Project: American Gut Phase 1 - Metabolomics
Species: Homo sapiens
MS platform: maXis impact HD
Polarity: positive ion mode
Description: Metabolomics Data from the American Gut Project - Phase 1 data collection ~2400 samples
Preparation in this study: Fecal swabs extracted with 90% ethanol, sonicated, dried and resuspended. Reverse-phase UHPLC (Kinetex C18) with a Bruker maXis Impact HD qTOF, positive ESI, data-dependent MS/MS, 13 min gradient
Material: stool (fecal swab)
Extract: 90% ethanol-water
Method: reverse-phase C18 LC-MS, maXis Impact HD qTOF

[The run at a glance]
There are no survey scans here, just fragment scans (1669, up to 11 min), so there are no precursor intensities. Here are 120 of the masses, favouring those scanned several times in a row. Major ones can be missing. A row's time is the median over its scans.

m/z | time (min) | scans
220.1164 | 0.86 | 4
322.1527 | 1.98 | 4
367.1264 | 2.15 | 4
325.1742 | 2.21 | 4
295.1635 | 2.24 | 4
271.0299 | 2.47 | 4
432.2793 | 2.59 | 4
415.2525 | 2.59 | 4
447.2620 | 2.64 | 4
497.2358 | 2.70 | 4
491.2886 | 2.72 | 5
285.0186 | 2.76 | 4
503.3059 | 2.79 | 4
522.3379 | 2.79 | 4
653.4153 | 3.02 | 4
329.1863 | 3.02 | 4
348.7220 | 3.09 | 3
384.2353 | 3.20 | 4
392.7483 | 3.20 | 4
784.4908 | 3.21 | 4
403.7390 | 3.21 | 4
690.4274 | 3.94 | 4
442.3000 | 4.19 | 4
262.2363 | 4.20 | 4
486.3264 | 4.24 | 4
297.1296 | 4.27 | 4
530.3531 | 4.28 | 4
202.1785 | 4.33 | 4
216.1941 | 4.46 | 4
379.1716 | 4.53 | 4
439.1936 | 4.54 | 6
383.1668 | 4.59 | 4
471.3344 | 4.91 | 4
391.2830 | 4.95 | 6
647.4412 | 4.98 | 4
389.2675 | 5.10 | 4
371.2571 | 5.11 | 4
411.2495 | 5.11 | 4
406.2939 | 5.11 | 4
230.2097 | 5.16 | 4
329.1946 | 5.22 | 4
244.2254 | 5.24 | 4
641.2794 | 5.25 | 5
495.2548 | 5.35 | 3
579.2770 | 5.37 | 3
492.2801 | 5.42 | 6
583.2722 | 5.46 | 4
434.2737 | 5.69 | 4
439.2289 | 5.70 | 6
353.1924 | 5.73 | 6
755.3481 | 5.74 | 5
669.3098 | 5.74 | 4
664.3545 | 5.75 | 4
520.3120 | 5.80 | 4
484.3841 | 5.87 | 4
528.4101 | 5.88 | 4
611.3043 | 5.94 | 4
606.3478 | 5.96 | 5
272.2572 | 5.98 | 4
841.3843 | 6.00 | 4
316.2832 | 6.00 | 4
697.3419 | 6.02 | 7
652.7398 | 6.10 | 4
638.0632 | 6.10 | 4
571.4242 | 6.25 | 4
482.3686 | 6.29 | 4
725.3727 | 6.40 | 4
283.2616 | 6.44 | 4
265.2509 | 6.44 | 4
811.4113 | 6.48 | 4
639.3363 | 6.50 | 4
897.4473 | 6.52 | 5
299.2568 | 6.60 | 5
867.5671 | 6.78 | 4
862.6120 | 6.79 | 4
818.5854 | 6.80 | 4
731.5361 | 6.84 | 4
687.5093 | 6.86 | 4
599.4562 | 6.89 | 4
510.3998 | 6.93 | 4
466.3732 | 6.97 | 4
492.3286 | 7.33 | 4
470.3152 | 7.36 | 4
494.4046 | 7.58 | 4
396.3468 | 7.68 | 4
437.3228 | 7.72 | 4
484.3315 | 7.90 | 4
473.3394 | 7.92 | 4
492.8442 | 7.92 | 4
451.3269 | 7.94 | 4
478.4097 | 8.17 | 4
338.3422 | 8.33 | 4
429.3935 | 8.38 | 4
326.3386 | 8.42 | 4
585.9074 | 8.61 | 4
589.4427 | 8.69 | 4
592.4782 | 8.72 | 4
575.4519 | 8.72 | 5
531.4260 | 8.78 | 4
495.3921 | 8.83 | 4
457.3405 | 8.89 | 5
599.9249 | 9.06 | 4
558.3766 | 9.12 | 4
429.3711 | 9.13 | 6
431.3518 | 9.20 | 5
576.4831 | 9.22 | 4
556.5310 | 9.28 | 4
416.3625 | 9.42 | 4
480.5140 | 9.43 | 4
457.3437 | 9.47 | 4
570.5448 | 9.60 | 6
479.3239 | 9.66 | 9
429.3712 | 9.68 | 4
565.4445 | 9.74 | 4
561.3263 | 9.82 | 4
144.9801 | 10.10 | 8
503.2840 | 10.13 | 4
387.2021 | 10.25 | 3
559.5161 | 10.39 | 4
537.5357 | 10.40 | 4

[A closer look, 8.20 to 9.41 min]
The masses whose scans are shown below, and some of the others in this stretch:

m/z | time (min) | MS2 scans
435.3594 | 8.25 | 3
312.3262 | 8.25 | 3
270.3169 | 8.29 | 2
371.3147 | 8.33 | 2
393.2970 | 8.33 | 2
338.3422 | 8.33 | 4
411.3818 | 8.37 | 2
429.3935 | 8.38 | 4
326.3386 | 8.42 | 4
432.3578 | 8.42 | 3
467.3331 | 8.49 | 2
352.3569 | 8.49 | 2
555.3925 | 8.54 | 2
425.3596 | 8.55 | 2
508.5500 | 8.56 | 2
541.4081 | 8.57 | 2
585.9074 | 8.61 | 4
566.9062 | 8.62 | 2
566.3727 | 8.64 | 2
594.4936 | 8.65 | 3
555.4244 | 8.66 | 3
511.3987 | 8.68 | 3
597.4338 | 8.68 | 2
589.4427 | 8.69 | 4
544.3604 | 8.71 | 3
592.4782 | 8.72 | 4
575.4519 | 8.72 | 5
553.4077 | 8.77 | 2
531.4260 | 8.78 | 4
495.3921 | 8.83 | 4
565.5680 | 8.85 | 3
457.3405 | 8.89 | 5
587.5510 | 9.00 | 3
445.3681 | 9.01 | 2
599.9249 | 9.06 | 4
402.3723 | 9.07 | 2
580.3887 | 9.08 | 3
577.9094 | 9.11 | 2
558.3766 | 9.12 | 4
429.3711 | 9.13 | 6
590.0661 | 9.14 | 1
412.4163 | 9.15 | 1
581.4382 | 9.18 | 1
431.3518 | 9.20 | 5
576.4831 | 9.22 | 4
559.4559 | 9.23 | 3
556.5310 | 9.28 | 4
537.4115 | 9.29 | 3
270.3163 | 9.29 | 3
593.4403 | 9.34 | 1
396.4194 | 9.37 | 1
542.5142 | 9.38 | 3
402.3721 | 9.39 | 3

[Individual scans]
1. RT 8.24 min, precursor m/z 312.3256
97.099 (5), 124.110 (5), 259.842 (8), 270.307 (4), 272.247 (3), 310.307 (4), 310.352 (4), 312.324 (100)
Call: Best ion formula, uncertain: C20H42NO+. This scan alone may not settle the call.

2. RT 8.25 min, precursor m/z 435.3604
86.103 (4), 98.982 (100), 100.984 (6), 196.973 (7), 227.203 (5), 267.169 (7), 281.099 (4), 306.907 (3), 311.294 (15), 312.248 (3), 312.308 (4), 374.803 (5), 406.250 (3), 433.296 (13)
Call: Composition C24H52O4P+; not identified further. This scan alone may not settle the call. Some main peaks are unassigned, so the spectrum may be mixed.

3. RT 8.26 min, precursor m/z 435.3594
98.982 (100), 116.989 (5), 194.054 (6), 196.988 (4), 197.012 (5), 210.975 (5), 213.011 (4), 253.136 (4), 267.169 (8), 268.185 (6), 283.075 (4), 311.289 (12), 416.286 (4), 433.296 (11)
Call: Composition C24H52O4P+; not identified further. This scan alone may not settle the call. Some main peaks are unassigned, so the spectrum may be mixed.

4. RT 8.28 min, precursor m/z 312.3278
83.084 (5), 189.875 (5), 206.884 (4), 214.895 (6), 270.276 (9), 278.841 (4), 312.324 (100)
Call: Best ion formula, uncertain: C20H42NO+. This scan alone may not settle the call.

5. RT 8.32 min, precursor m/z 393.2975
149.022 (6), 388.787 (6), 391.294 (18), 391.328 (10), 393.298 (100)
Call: Composition C22H42NaO4+; not identified further. This ion alone may not settle the call.

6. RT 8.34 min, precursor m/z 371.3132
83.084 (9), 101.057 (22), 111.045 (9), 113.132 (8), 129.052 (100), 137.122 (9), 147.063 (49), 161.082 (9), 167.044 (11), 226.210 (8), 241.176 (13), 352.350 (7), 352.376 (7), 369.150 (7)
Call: Composition C22H43O4+; not identified further. This scan alone may not settle the call. Some main peaks are unassigned, so the spectrum may be mixed.

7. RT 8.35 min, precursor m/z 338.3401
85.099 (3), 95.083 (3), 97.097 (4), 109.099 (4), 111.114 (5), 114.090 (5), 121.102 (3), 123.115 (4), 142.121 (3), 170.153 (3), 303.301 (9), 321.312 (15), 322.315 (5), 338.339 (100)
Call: Composition C22H44NO+; not identified further. This scan alone may not settle the call.

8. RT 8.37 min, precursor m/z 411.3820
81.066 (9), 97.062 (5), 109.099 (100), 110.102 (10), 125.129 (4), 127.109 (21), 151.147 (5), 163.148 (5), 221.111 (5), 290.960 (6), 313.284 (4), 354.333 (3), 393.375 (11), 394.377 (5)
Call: Composition C26H51O3+; not identified further. This scan alone may not settle the call. Some main peaks are unassigned, so the spectrum may be mixed.

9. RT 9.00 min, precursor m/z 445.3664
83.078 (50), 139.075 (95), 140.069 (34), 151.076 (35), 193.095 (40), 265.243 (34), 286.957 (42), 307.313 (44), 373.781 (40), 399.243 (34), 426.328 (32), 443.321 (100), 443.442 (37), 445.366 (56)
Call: Best ion formula, uncertain: C29H49O3+. This scan alone may not settle the call.

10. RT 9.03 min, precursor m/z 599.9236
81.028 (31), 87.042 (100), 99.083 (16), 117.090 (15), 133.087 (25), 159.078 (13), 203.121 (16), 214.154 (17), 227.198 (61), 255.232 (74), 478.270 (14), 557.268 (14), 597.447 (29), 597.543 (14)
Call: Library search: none. No confident formula.

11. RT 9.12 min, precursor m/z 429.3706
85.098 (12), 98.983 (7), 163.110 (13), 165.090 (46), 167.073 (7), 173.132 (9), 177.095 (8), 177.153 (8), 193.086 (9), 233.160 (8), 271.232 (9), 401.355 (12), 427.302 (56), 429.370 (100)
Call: Composition C29H49O2+; not identified further. This scan alone may not settle the call.

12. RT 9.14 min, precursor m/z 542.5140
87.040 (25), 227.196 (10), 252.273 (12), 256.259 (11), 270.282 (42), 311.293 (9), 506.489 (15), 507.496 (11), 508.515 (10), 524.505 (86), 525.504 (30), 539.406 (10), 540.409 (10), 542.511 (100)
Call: C33H68NO4+; most likely C33H67NO4 as [M+H]+. No structure assigned.

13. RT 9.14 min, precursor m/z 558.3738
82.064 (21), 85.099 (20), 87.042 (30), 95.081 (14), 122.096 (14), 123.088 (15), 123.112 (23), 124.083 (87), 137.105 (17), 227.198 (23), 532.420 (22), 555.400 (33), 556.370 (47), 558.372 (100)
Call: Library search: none. No confident formula. By mass alone: 122.096 C8H12N+, 82.064 C5H8N+.

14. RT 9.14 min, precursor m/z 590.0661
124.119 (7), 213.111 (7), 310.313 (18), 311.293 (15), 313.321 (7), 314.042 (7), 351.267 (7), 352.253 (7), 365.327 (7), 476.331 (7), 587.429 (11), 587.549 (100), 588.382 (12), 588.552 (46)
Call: Likely inorganic or metal-containing ion. This scan alone may not settle the call. (p = 0.76)

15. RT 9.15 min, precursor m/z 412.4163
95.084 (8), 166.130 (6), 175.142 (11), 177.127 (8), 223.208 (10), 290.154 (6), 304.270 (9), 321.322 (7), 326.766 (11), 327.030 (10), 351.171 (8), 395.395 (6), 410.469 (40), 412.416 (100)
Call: Composition C26H54NO2+; not identified further. This scan alone may not settle the call.

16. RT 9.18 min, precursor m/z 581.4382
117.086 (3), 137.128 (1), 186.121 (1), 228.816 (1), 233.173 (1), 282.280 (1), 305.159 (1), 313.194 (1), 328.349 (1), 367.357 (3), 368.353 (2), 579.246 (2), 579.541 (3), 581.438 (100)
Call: Best ion formula, uncertain: C32H62NaO7+. This ion alone may not settle the call.

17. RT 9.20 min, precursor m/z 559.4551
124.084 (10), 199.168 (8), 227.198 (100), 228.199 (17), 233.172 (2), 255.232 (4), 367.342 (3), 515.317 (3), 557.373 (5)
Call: Composition C32H63O7+; not identified further. This scan alone may not settle the call. Some main peaks are unassigned, so the spectrum may be mixed.

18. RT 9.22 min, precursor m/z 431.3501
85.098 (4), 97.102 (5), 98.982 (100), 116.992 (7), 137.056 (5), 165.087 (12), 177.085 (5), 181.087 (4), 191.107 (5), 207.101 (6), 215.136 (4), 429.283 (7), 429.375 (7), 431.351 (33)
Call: Best ion formula, uncertain: C28H47O3+. This scan alone may not settle the call. Some main peaks are unassigned, so the spectrum may be mixed.

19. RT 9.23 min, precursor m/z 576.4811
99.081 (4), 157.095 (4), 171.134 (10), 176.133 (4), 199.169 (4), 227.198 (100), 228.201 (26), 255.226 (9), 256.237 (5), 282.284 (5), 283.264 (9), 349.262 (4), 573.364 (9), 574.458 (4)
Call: Best ion formula, uncertain: C32H66NO7+. This ion alone may not settle the call.

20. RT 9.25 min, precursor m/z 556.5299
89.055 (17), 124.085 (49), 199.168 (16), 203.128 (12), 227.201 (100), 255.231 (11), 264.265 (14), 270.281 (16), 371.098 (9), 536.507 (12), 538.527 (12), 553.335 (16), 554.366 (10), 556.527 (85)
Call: Best ion formula, uncertain: C34H70NO4+. (p = 0.61).
Annotated peaks: 556.527 C34H70NO4+ precursor; 255.231 C16H31O2+; 227.201 C14H27O2+; 203.128 C10H19O4+; 199.168 C12H23O2+

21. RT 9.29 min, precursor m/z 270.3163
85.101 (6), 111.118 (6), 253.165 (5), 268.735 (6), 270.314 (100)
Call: Composition C18H40N+; not identified further.

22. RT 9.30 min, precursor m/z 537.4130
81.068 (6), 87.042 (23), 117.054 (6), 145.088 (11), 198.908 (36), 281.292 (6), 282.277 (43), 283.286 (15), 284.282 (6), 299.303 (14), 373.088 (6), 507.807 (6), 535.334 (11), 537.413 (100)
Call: Best ion formula, uncertain: C30H58NaO6+. This ion alone may not settle the call.

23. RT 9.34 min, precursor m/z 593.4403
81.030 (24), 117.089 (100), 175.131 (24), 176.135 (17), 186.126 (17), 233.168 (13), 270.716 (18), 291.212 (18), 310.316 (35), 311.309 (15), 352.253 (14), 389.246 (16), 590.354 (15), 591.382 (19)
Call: Best ion formula, uncertain: C30H61N2O9+. This scan alone may not settle the call. Some main peaks are unassigned, so the spectrum may be mixed.

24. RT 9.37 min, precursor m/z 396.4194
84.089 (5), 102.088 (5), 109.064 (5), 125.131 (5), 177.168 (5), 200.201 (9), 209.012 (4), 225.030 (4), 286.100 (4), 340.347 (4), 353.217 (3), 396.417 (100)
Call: [M+H]+ of C26H53NO; a weak lead is N-tetradecyldodecanamide, CCCCCCCCCCCCCCNC(=O)CCCCCCCCCCC or something close to it.

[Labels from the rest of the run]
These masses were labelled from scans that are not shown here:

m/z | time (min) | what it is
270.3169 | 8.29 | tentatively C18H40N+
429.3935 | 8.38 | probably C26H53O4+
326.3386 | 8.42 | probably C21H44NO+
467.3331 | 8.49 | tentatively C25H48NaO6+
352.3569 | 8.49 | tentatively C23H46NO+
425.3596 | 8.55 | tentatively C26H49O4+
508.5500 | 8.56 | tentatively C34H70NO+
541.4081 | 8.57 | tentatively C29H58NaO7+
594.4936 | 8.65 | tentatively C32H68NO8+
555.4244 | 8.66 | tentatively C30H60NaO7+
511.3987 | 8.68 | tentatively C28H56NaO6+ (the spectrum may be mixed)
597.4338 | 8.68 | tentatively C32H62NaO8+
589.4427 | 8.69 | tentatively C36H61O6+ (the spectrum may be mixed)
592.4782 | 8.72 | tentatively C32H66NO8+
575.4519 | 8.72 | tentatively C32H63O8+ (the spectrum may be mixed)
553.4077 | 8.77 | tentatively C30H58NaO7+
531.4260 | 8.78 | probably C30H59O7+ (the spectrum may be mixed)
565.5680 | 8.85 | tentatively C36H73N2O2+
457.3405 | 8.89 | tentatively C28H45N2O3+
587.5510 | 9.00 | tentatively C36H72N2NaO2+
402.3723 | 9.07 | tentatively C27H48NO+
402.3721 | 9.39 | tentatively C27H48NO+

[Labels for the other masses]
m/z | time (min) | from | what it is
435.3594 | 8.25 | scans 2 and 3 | probably C24H52O4P+ (the spectrum may be mixed)
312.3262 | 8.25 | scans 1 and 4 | tentatively C20H42NO+
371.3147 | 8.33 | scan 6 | probably C22H43O4+ (the spectrum may be mixed)
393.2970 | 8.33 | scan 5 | probably C22H42NaO4+
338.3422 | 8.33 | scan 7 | probably C22H44NO+
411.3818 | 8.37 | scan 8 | probably C26H51O3+ (the spectrum may be mixed)
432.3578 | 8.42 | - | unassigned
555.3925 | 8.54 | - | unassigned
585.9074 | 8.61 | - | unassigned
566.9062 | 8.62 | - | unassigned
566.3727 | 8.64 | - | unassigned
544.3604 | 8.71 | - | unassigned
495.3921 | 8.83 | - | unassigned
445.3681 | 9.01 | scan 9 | tentatively C29H49O3+
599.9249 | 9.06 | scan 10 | unassigned
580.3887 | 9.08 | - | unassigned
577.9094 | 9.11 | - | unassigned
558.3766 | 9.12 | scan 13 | unassigned
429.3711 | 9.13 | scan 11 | probably C29H49O2+
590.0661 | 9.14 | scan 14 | probably an inorganic or metal-containing ion
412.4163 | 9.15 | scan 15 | probably C26H54NO2+
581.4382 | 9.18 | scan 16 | tentatively C32H62NaO7+
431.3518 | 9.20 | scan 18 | tentatively C28H47O3+ (the spectrum may be mixed)
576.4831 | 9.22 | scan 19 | tentatively C32H66NO7+
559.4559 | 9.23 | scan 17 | probably C32H63O7+ (the spectrum may be mixed)
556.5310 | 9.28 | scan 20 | tentatively C34H70NO4+
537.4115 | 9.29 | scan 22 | tentatively C30H58NaO6+
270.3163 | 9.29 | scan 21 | probably C18H40N+
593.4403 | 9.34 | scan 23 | tentatively C30H61N2O9+ (the spectrum may be mixed)
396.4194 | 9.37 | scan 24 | tentatively N-tetradecyldodecanamide or an isomer, C26H53NO [M+H]+
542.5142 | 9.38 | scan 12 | probably C33H67NO4 [M+H]+